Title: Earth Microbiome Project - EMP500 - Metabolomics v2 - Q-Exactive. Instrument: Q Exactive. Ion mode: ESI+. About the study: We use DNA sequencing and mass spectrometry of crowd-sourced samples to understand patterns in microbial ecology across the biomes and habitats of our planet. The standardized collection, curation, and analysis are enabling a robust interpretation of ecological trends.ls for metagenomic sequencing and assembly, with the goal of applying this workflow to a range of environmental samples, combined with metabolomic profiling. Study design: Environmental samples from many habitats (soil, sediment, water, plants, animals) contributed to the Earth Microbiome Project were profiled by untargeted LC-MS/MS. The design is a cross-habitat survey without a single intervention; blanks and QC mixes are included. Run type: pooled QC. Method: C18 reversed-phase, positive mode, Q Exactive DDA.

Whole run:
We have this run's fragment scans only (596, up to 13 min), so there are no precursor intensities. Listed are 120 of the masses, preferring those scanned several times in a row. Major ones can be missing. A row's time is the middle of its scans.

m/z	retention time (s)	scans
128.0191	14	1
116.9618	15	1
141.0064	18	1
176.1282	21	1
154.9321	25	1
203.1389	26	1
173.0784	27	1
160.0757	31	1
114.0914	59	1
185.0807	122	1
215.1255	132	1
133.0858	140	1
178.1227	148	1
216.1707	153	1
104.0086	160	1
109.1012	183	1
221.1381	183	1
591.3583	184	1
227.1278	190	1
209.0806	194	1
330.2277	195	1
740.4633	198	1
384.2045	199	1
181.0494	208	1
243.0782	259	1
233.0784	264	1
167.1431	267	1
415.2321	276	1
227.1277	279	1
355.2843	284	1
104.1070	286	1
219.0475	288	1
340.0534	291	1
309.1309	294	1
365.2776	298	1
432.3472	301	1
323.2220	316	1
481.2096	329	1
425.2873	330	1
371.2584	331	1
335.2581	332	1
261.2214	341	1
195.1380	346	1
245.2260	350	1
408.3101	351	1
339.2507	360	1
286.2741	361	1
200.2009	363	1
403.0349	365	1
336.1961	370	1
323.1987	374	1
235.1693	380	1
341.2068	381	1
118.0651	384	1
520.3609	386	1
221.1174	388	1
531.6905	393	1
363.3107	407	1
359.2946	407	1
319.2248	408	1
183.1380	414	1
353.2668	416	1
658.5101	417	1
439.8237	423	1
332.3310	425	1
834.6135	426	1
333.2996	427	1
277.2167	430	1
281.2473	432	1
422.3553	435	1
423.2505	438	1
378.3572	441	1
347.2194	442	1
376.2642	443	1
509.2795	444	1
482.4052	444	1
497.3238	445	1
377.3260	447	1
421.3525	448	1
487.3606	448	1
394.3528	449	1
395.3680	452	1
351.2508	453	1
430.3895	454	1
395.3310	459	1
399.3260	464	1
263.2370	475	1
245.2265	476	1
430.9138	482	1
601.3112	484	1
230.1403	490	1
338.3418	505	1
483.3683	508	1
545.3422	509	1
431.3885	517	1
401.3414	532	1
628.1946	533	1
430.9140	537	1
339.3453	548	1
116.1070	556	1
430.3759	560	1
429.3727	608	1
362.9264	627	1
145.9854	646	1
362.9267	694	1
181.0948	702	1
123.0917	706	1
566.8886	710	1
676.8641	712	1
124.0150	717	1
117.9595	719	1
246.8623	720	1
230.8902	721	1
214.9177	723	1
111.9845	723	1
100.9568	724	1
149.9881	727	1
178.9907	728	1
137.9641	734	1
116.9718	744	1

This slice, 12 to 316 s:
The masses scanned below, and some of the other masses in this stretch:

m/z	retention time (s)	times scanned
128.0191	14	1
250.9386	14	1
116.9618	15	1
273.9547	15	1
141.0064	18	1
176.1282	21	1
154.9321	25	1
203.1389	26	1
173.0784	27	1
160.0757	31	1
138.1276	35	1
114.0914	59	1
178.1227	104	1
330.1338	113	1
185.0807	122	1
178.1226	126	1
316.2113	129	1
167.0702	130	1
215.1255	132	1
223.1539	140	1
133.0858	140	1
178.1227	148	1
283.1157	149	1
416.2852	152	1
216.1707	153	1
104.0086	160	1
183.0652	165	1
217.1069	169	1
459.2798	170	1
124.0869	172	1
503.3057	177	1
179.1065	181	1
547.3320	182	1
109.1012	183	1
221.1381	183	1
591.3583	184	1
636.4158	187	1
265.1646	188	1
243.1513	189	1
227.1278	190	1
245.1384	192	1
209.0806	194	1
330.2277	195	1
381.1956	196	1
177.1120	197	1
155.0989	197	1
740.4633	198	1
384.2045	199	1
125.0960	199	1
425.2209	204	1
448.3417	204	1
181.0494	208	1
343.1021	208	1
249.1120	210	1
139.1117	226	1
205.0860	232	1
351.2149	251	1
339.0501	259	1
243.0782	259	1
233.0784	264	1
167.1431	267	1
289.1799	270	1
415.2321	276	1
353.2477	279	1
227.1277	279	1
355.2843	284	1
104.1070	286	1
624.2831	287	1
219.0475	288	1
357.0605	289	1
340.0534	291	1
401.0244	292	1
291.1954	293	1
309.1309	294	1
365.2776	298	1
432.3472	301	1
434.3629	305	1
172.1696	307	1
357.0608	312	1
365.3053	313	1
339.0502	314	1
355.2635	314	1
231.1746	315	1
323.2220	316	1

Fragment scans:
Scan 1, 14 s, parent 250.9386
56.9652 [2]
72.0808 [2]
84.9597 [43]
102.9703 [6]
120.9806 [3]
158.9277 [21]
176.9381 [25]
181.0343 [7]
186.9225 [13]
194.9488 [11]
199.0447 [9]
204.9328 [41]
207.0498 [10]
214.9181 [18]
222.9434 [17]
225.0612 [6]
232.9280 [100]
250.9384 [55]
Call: Likely inorganic or metal-containing ion.

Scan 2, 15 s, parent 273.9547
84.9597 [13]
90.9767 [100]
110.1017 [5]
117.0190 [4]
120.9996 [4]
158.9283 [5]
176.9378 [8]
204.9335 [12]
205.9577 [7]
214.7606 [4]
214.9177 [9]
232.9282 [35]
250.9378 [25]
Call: Likely inorganic or metal-containing ion.

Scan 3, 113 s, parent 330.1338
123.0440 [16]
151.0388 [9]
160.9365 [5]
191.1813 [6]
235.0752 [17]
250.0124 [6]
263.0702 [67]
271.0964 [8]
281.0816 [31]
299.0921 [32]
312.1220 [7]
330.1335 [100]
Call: Ion C18H20NO5+, likely [M+H]+ of C18H19NO5; structure open.
Fragment ions: 330.1335 C18H20NO5+ (precursor) | 312.1220 C18H18NO4+ loss of H2O | 299.0921 C17H15O5+ loss of CH5N | 281.0816 C17H13O4+ | 271.0964 C16H15O4+ loss of C2H5NO | 263.0702 C17H11O3+ | 235.0752 C16H11O2+ | 151.0388 C8H7O3+ loss of C10H13NO2 | 123.0440 C7H7O2+

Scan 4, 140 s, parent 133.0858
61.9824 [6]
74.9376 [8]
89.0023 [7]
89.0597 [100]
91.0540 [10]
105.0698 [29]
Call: Ion formula C6H13O3+; adduct and structure open. May be an in-source fragment.
Fragment ions: 89.0597 C4H9O2+ loss of C2H4O

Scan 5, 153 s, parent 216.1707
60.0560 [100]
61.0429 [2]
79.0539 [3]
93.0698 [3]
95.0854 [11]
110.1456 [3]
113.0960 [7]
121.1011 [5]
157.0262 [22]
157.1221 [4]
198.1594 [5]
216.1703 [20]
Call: Ion formula probably C10H22N3O2+.
Fragment ions: 216.1703 C10H22N3O2+ (precursor) | 198.1594 C10H20N3O+ loss of H2O | 157.1221 C9H17O2+ loss of CH5N3 | 121.1011 C9H13+ | 113.0960 C7H13O+ loss of C3H9N3O | 95.0854 C7H11+ loss of C3H11N3O2

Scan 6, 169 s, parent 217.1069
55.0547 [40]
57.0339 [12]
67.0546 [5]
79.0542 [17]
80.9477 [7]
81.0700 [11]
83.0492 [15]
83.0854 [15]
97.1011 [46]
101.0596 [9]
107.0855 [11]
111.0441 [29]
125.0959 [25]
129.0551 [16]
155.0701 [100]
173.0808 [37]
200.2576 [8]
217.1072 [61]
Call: Ion formula probably C10H17O5+.
Candidates, with the chance of each: 0.09 Lactone G (AA-DEG), O=C1CCCCC(=O)OCCOCCO1 as [M+H]+ | 0.04 bis(2-hydroxyethyl) hexanedioate, O=C(CCCCC(=O)OCCO)OCCO as [M+H-H2O]+ | 0.87 not listed
Fragment ions: 217.1072 C10H17O5+ (precursor) | 173.0808 C8H13O4+ loss of C2H4O | 155.0701 C8H11O3+ loss of C2H6O2 | 129.0551 C6H9O3+ loss of C4H8O2 | 125.0959 C8H13O+ loss of C2H4O4 | 111.0441 C6H7O2+ loss of C4H10O3 | 107.0855 C8H11+ loss of C2H6O5 | 101.0596 C5H9O2+ loss of C5H8O3 | 97.1011 C7H13+ loss of C3H4O5 | 83.0854 C6H11+ loss of C4H6O5 | 83.0492 C5H7O+ loss of C5H10O4 | 81.0700 C6H9+ loss of C4H8O5 | 79.0542 C6H7+ loss of C4H10O5 | 67.0546 C5H7+ loss of C5H10O5 | 57.0339 C3H5O+ loss of C7H12O4 | 55.0547 C4H7+ loss of C6H10O5

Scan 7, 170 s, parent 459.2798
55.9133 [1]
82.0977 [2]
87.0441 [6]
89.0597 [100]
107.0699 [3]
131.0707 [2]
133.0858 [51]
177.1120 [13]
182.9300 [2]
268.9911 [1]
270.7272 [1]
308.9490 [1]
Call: decaethylene glycol, OCCOCCOCCOCCOCCOCCOCCOCCOCCOCCO; C20H42O11, [M+H]+. No standard was run.
Candidates for C20H42O11 [M+H]+, with the chance of each: 0.92 decaethylene glycol, OCCOCCOCCOCCOCCOCCOCCOCCOCCOCCO | 0.08 not listed
Fragment ions: 177.1120 C8H17O4+ | 133.0858 C6H13O3+ | 89.0597 C4H9O2+ | 87.0441 C4H7O2+

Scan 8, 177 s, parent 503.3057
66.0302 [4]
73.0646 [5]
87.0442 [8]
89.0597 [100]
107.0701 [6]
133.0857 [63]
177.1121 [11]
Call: undecaethylene glycol, C22H46O12, [M+H]+, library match (level 2). SMILES OCCOCCOCCOCCOCCOCCOCCOCCOCCOCCOCCO.
Fragment ions: 177.1121 C8H17O4+ | 133.0857 C6H13O3+ | 107.0701 C4H11O3+ | 89.0597 C4H9O2+ | 87.0442 C4H7O2+

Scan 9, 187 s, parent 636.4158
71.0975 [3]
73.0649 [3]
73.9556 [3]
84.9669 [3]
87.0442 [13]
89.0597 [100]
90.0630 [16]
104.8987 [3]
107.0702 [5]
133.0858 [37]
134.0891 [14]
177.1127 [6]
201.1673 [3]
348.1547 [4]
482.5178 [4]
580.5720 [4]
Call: Ion C28H62NO14+, likely [M+NH4]+ of C28H58O14; structure open.
Candidates for C28H58O14 [M+NH4]+, with the chance of each: 0.19 CCOCCOCCOCCOCCOCCOCCOCCOCCOCCOCCOCCOCCOCCO | 0.13 OCCOCCOCCOCCOCCOCCOCCCCOCCOCCOCCOCCOCCOCCO (in silico) | 0.68 not listed
Fragment ions: 177.1127 C8H17O4+ | 133.0858 C6H13O3+ | 107.0702 C4H11O3+ | 89.0597 C4H9O2+ | 87.0442 C4H7O2+

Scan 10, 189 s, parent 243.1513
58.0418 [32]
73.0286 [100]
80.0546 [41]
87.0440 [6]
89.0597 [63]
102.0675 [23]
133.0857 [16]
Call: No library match. No formula scored well.

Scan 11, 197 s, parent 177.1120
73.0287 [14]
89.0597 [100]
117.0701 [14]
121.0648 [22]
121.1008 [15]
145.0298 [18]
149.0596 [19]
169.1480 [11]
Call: Ion formula C8H17O4+; adduct and structure open.
Fragment ions: 89.0597 C4H9O2+ loss of C4H8O2 | 73.0287 C3H5O2+ loss of C5H12O2

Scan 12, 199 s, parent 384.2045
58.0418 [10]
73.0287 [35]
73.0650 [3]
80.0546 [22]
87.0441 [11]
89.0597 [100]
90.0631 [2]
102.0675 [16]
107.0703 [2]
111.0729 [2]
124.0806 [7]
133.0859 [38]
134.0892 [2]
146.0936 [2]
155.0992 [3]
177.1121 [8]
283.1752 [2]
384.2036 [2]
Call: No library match. No formula scored well. Small ions: 133.0859 C6H13O3+, 89.0597 C4H9O2+, 87.0441 C4H7O2+, 73.0287 C3H5O2+. Possible markers: 133.0859 (polyethylene glycol unit), 89.0597 (polyethylene glycol unit).

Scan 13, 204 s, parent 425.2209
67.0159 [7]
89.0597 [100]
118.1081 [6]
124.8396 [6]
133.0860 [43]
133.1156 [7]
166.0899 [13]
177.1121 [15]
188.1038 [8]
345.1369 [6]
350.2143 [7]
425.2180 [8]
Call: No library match. No formula scored well. Small ions: 133.0860 C6H13O3+, 89.0597 C4H9O2+. Possible markers: 133.0860 (polyethylene glycol unit), 89.0597 (polyethylene glycol unit).

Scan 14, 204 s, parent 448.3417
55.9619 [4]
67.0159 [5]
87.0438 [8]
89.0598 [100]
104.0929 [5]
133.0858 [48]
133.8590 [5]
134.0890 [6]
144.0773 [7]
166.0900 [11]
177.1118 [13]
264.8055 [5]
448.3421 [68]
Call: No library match. No formula scored well. Small ions: 133.0858 C6H13O3+, 89.0598 C4H9O2+, 87.0438 C4H7O2+. Possible markers: 133.0858 (polyethylene glycol unit), 89.0598 (polyethylene glycol unit).

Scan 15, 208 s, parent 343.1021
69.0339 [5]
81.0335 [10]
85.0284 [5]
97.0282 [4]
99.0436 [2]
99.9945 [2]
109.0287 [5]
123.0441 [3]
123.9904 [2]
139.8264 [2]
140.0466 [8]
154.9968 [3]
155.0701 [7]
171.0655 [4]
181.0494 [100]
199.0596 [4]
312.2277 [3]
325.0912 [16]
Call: Ion formula C15H19O9+; adduct and structure open.
Fragment ions: 325.0912 C15H17O8+ loss of H2O | 181.0494 C9H9O4+ loss of C6H10O5 | 171.0655 C8H11O4+ loss of C7H8O5 | 155.0701 C8H11O3+ loss of C7H8O6 | 109.0287 C6H5O2+ | 97.0282 C5H5O2+ | 85.0284 C4H5O2+ | 81.0335 C5H5O+ | 69.0339 C4H5O+

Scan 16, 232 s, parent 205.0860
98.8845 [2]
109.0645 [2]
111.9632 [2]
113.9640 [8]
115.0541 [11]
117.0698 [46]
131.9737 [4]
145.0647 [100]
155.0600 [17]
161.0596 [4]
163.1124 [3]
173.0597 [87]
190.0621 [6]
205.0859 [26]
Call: Ion formula C12H13O3+; adduct and structure open. Likely class: Naphthalenes.
Fragment ions: 205.0859 C12H13O3+ (precursor) | 173.0597 C11H9O2+ loss of CH4O | 161.0596 C10H9O2+ loss of C2H4O | 145.0647 C10H9O+ loss of C2H4O2 | 117.0698 C9H9+ loss of C3H4O3 | 115.0541 C9H7+ loss of C3H6O3

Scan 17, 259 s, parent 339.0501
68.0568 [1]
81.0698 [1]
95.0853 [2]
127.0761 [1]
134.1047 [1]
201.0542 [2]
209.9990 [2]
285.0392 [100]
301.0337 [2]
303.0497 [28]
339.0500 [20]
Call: Ion formula probably C18H11O7+.
Fragment ions: 339.0500 C18H11O7+ (precursor) | 285.0392 C15H9O6+ loss of C3H2O

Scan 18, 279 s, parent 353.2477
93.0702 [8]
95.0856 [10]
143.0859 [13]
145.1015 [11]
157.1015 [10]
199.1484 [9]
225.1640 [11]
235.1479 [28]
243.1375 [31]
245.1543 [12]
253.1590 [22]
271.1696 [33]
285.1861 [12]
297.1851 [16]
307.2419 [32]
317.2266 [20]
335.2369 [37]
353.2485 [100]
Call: Ion formula C24H33O2+; adduct and structure open.
Fragment ions: 353.2485 C24H33O2+ (precursor) | 335.2369 C24H31O+ loss of H2O | 317.2266 C24H29+ loss of 2 H2O | 307.2419 C23H31+ loss of CH2O2 | 297.1851 C20H25O2+ loss of C4H8 | 271.1696 C18H23O2+ loss of C6H10 | 253.1590 C18H21O+ loss of C6H12O | 245.1543 C16H21O2+ loss of C8H12 | 243.1375 C16H19O2+ loss of C8H14 | 235.1479 C18H19+ loss of C6H14O2 | 225.1640 C17H21+ loss of C7H12O2 | 199.1484 C15H19+ loss of C9H14O2 | 157.1015 C12H13+ loss of C12H20O2 | 145.1015 C11H13+ | 143.0859 C11H11+ | 95.0856 C7H11+ | 93.0702 C7H9+

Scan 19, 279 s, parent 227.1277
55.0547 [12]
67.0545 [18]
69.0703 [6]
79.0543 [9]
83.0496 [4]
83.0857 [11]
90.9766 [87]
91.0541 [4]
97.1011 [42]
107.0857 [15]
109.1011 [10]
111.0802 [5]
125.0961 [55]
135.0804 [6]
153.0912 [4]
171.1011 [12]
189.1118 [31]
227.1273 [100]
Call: Ion formula C12H19O4+; adduct and structure open.
Fragment ions: 227.1273 C12H19O4+ (precursor) | 189.1118 C9H17O4+ loss of C3H2 | 171.1011 C9H15O3+ loss of C3H4O | 153.0912 C9H13O2+ loss of C3H6O2 | 135.0804 C9H11O+ loss of C3H8O3 | 125.0961 C8H13O+ loss of C4H6O3 | 111.0802 C7H11O+ loss of C5H8O3 | 109.1011 C8H13+ loss of C4H6O4 | 107.0857 C8H11+ loss of C4H8O4 | 97.1011 C7H13+ loss of C5H6O4 | 91.0541 C7H7+ loss of C5H12O4 | 83.0857 C6H11+ loss of C6H8O4 | 83.0496 C5H7O+ loss of C7H12O3 | 79.0543 C6H7+ loss of C6H12O4 | 69.0703 C5H9+ loss of C7H10O4 | 67.0545 C5H7+ loss of C7H12O4 | 55.0547 C4H7+ loss of C8H12O4

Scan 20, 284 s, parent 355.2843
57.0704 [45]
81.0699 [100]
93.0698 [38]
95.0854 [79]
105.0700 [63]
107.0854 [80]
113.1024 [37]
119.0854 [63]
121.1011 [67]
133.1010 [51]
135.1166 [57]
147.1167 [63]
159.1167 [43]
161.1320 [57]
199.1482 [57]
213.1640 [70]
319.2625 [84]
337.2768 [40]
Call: Ion C21H39O4+, likely [M+H]+ of C21H38O4; structure open.
Candidates for C21H38O4 [M+H]+, with the chance of each: 0.28 Rioprostil, CCCCC(C)(O)CC=CC1C(O)CC(=O)C1CCCCCCCO | 0.04 CCCCCC(O)C=CC1C(O)CC(O)C1CCCCCCC(C)=O | 0.04 CCCCCC(C)(O)CCC1CCC(=O)C1CCCCCCC(=O)O | 0.64 not listed
Fragment ions: 319.2625 C21H35O2+ loss of 2 H2O | 161.1320 C12H17+ | 159.1167 C12H15+ | 147.1167 C11H15+ | 135.1166 C10H15+ | 133.1010 C10H13+ | 121.1011 C9H13+ | 119.0854 C9H11+ | 107.0854 C8H11+ | 105.0700 C8H9+ | 95.0854 C7H11+ | 93.0698 C7H9+ | 81.0699 C6H9+ | 57.0704 C4H9+

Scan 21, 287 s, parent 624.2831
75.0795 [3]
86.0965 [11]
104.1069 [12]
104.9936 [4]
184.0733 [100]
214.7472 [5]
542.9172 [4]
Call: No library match. No formula scored well. Small ions: 104.1069 C5H14NO+, 86.0965 C5H12N+.

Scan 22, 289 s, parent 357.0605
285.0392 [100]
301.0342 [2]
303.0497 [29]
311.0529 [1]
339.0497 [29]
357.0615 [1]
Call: Ion formula C18H13O8+; adduct and structure open.
Fragment ions: 357.0615 C18H13O8+ (precursor) | 339.0497 C18H11O7+ loss of H2O | 303.0497 C15H11O7+ loss of C3H2O | 285.0392 C15H9O6+ loss of C3H4O2

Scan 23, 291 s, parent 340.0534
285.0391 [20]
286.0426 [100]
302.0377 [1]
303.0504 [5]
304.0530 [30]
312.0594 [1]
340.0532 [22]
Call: Ion formula probably C18H11O7+. What was isolated is the M+1 isotope of that ion.

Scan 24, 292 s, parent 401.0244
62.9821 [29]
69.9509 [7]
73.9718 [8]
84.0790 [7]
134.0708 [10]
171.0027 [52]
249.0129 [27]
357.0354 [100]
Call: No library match. No formula scored well. Losses from the precursor: CO2 to 357.0354. Small ions: 134.0708 C7H8N3+.

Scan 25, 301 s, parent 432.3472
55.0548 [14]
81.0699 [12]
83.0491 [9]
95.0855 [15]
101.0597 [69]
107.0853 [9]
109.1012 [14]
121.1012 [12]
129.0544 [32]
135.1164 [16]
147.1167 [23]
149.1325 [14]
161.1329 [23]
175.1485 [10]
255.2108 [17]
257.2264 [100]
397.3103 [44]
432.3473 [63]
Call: Ion formula probably C27H46NO3+.
Fragment ions: 432.3473 C27H46NO3+ (precursor) | 397.3103 C27H41O2+ loss of H2O + NH3 | 257.2264 C19H29+ loss of C8H17NO3 | 255.2108 C19H27+ loss of C8H19NO3 | 175.1485 C13H19+ | 161.1329 C12H17+ | 149.1325 C11H17+ | 147.1167 C11H15+ | 135.1164 C10H15+ | 129.0544 C6H9O3+ | 121.1012 C9H13+ | 109.1012 C8H13+ | 107.0853 C8H11+ | 101.0597 C5H9O2+ | 95.0855 C7H11+ | 83.0491 C5H7O+ | 81.0699 C6H9+ | 55.0548 C4H7+

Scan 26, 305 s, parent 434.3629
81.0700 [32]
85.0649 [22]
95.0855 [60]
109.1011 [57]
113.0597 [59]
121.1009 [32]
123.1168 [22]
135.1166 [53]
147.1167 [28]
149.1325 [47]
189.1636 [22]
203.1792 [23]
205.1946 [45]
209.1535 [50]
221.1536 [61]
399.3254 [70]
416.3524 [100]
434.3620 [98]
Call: Ion formula C27H48NO3+; adduct and structure open.
Fragment ions: 434.3620 C27H48NO3+ (precursor) | 416.3524 C27H46NO2+ loss of H2O | 399.3254 C27H43O2+ loss of H2O + NH3 | 221.1536 C14H21O2+ | 209.1535 C13H21O2+ | 205.1946 C15H25+ | 203.1792 C15H23+ | 189.1636 C14H21+ | 149.1325 C11H17+ | 147.1167 C11H15+ | 135.1166 C10H15+ | 123.1168 C9H15+ | 121.1009 C9H13+ | 113.0597 C6H9O2+ | 109.1011 C8H13+ | 95.0855 C7H11+ | 85.0649 C5H9O+ | 81.0700 C6H9+

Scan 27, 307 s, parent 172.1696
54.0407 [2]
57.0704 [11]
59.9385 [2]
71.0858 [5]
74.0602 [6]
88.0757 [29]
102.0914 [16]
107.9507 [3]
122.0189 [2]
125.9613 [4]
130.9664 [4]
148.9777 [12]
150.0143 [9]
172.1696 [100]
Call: Ion C10H22NO+, likely [M+H]+ of C10H21NO; structure open.
Candidates for C10H21NO [M+H]+, with the chance of each: 0.49 Decanamide, CCCCCCCCCC(N)=O | 0.51 not listed
Fragment ions: 172.1696 C10H22NO+ (precursor) | 102.0914 C5H12NO+ loss of C5H10 | 88.0757 C4H10NO+ loss of C6H12 | 74.0602 C3H8NO+ loss of C7H14 | 71.0858 C5H11+ loss of C5H11NO | 57.0704 C4H9+ loss of C6H13NO

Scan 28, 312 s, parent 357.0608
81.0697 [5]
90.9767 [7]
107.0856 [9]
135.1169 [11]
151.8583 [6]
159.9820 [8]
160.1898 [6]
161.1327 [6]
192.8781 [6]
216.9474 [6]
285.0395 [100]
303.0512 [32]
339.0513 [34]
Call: Ion formula C18H13O8+; adduct and structure open.
Fragment ions: 285.0395 C15H9O6+ loss of C3H4O2

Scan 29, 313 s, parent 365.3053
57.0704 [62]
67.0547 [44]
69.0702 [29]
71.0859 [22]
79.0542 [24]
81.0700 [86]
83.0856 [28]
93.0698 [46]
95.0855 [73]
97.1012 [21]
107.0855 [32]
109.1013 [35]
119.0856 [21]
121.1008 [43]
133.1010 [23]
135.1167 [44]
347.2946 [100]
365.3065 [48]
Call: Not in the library, but it fragments like FA 20:3 offset by +58.0419 = +C3H6O. That gives C23H40O3 ([M+H]+). Treat the relationship as a lead only.
Fragment ions: 365.3065 C23H41O3+ (precursor) | 347.2946 C23H39O2+ loss of H2O | 135.1167 C10H15+ | 133.1010 C10H13+ | 121.1008 C9H13+ | 119.0856 C9H11+ | 109.1013 C8H13+ | 107.0855 C8H11+ | 97.1012 C7H13+ | 95.0855 C7H11+ | 93.0698 C7H9+ | 83.0856 C6H11+ | 81.0700 C6H9+ | 79.0542 C6H7+ | 71.0859 C5H11+ | 69.0702 C5H9+ | 67.0547 C5H7+ | 57.0704 C4H9+

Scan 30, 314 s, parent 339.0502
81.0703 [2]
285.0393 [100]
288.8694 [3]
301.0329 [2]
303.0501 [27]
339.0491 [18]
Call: Ion formula probably C18H11O7+.
Fragment ions: 339.0491 C18H11O7+ (precursor) | 285.0393 C15H9O6+ loss of C3H2O

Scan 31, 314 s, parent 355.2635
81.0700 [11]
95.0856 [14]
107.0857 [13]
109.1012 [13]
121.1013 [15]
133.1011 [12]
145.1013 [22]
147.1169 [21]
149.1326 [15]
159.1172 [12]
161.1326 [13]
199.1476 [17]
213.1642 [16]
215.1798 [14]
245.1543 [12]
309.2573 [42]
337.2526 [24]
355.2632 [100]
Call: Level 2: 12-Ketolithocholic acid | C24H38O4 | [M+H-2H2O]+ | OC1CCC2(C)C(CCC3C2CC(=O)C2(C)C(C(C)CCC(=O)O)CCC32)C1 The spectrum does not separate it from CC(C=CC(=O)O)C1CCC2C3CCC4CC(O)CCC4(C)C3CC(O)C12C.
Fragment ions: 355.2632 C24H35O2+ (precursor) | 337.2526 C24H33O+ loss of H2O | 309.2573 C23H33+ loss of CH2O2 | 245.1543 C16H21O2+ loss of C8H14 | 215.1798 C16H23+ loss of C8H12O2 | 213.1642 C16H21+ loss of C8H14O2 | 199.1476 C15H19+ loss of C9H16O2 | 161.1326 C12H17+ loss of C12H18O2 | 159.1172 C12H15+ loss of C12H20O2 | 149.1326 C11H17+ | 147.1169 C11H15+ | 145.1013 C11H13+ | 133.1011 C10H13+ | 121.1013 C9H13+ | 109.1012 C8H13+ | 107.0857 C8H11+ | 95.0856 C7H11+

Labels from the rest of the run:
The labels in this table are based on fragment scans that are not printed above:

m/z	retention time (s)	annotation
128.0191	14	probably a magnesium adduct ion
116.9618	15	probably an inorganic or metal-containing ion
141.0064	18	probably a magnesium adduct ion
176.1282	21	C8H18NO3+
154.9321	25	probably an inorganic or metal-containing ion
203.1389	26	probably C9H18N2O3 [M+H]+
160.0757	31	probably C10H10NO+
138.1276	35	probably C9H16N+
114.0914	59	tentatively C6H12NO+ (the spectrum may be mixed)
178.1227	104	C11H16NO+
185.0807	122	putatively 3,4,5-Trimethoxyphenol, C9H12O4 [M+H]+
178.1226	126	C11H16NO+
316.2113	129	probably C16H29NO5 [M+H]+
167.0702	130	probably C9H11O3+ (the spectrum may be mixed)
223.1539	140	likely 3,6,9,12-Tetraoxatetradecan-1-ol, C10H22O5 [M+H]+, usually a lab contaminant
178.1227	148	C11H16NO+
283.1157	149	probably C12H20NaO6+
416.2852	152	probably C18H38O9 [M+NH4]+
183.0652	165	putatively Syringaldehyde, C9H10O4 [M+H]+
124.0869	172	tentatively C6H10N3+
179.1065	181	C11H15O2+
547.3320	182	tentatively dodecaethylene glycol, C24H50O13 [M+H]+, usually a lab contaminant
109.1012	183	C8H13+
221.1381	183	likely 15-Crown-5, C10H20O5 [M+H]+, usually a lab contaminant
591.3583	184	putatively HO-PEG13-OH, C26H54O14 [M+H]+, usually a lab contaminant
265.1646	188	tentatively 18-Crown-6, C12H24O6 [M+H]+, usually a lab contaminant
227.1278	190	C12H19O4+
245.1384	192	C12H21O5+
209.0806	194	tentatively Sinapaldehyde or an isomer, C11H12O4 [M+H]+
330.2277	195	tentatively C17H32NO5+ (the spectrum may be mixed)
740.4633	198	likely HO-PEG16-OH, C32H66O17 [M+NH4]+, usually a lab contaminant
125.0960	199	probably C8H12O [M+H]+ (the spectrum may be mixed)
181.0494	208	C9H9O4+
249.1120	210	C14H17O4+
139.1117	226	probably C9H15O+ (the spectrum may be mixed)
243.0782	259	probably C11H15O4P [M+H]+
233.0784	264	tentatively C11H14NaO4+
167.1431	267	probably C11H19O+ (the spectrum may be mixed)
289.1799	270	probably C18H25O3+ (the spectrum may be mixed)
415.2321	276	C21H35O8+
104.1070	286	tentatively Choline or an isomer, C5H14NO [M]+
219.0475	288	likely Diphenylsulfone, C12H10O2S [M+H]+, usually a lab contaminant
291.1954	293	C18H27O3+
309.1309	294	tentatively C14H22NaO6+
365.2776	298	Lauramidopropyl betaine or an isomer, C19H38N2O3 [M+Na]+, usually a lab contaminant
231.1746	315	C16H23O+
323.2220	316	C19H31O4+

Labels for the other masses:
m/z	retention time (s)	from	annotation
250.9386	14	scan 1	probably an inorganic or metal-containing ion
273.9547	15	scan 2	probably an inorganic or metal-containing ion
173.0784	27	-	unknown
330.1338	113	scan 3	probably C18H19NO5 [M+H]+
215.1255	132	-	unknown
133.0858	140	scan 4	C6H13O3+
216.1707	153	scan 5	tentatively C10H22N3O2+
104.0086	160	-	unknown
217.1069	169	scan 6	tentatively C10H17O5+
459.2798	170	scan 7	decaethylene glycol, C20H42O11 [M+H]+, usually a lab contaminant
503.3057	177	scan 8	putatively undecaethylene glycol, C22H46O12 [M+H]+, usually a lab contaminant
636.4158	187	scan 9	probably C28H58O14 [M+NH4]+
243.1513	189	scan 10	unknown
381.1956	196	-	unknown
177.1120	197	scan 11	C8H17O4+
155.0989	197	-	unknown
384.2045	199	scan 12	unknown
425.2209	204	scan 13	unknown
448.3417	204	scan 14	unknown
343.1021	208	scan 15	C15H19O9+
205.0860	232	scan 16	C12H13O3+
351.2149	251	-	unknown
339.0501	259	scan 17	tentatively C18H11O7+
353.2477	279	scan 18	C24H33O2+
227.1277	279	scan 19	C12H19O4+
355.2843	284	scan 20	probably C21H38O4 [M+H]+
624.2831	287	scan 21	unknown
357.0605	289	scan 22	C18H13O8+
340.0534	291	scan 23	perhaps an isotope peak of C18H11O7+
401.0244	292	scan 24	unknown
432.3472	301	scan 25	tentatively C27H46NO3+
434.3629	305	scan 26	C27H48NO3+
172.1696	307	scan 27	probably C10H21NO [M+H]+
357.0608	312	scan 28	C18H13O8+
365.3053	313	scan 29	probably C23H40O3 [M+H]+
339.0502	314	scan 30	tentatively C18H11O7+
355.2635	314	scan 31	putatively 12-Ketolithocholic acid or an isomer, C24H38O4 [M+H-2H2O]+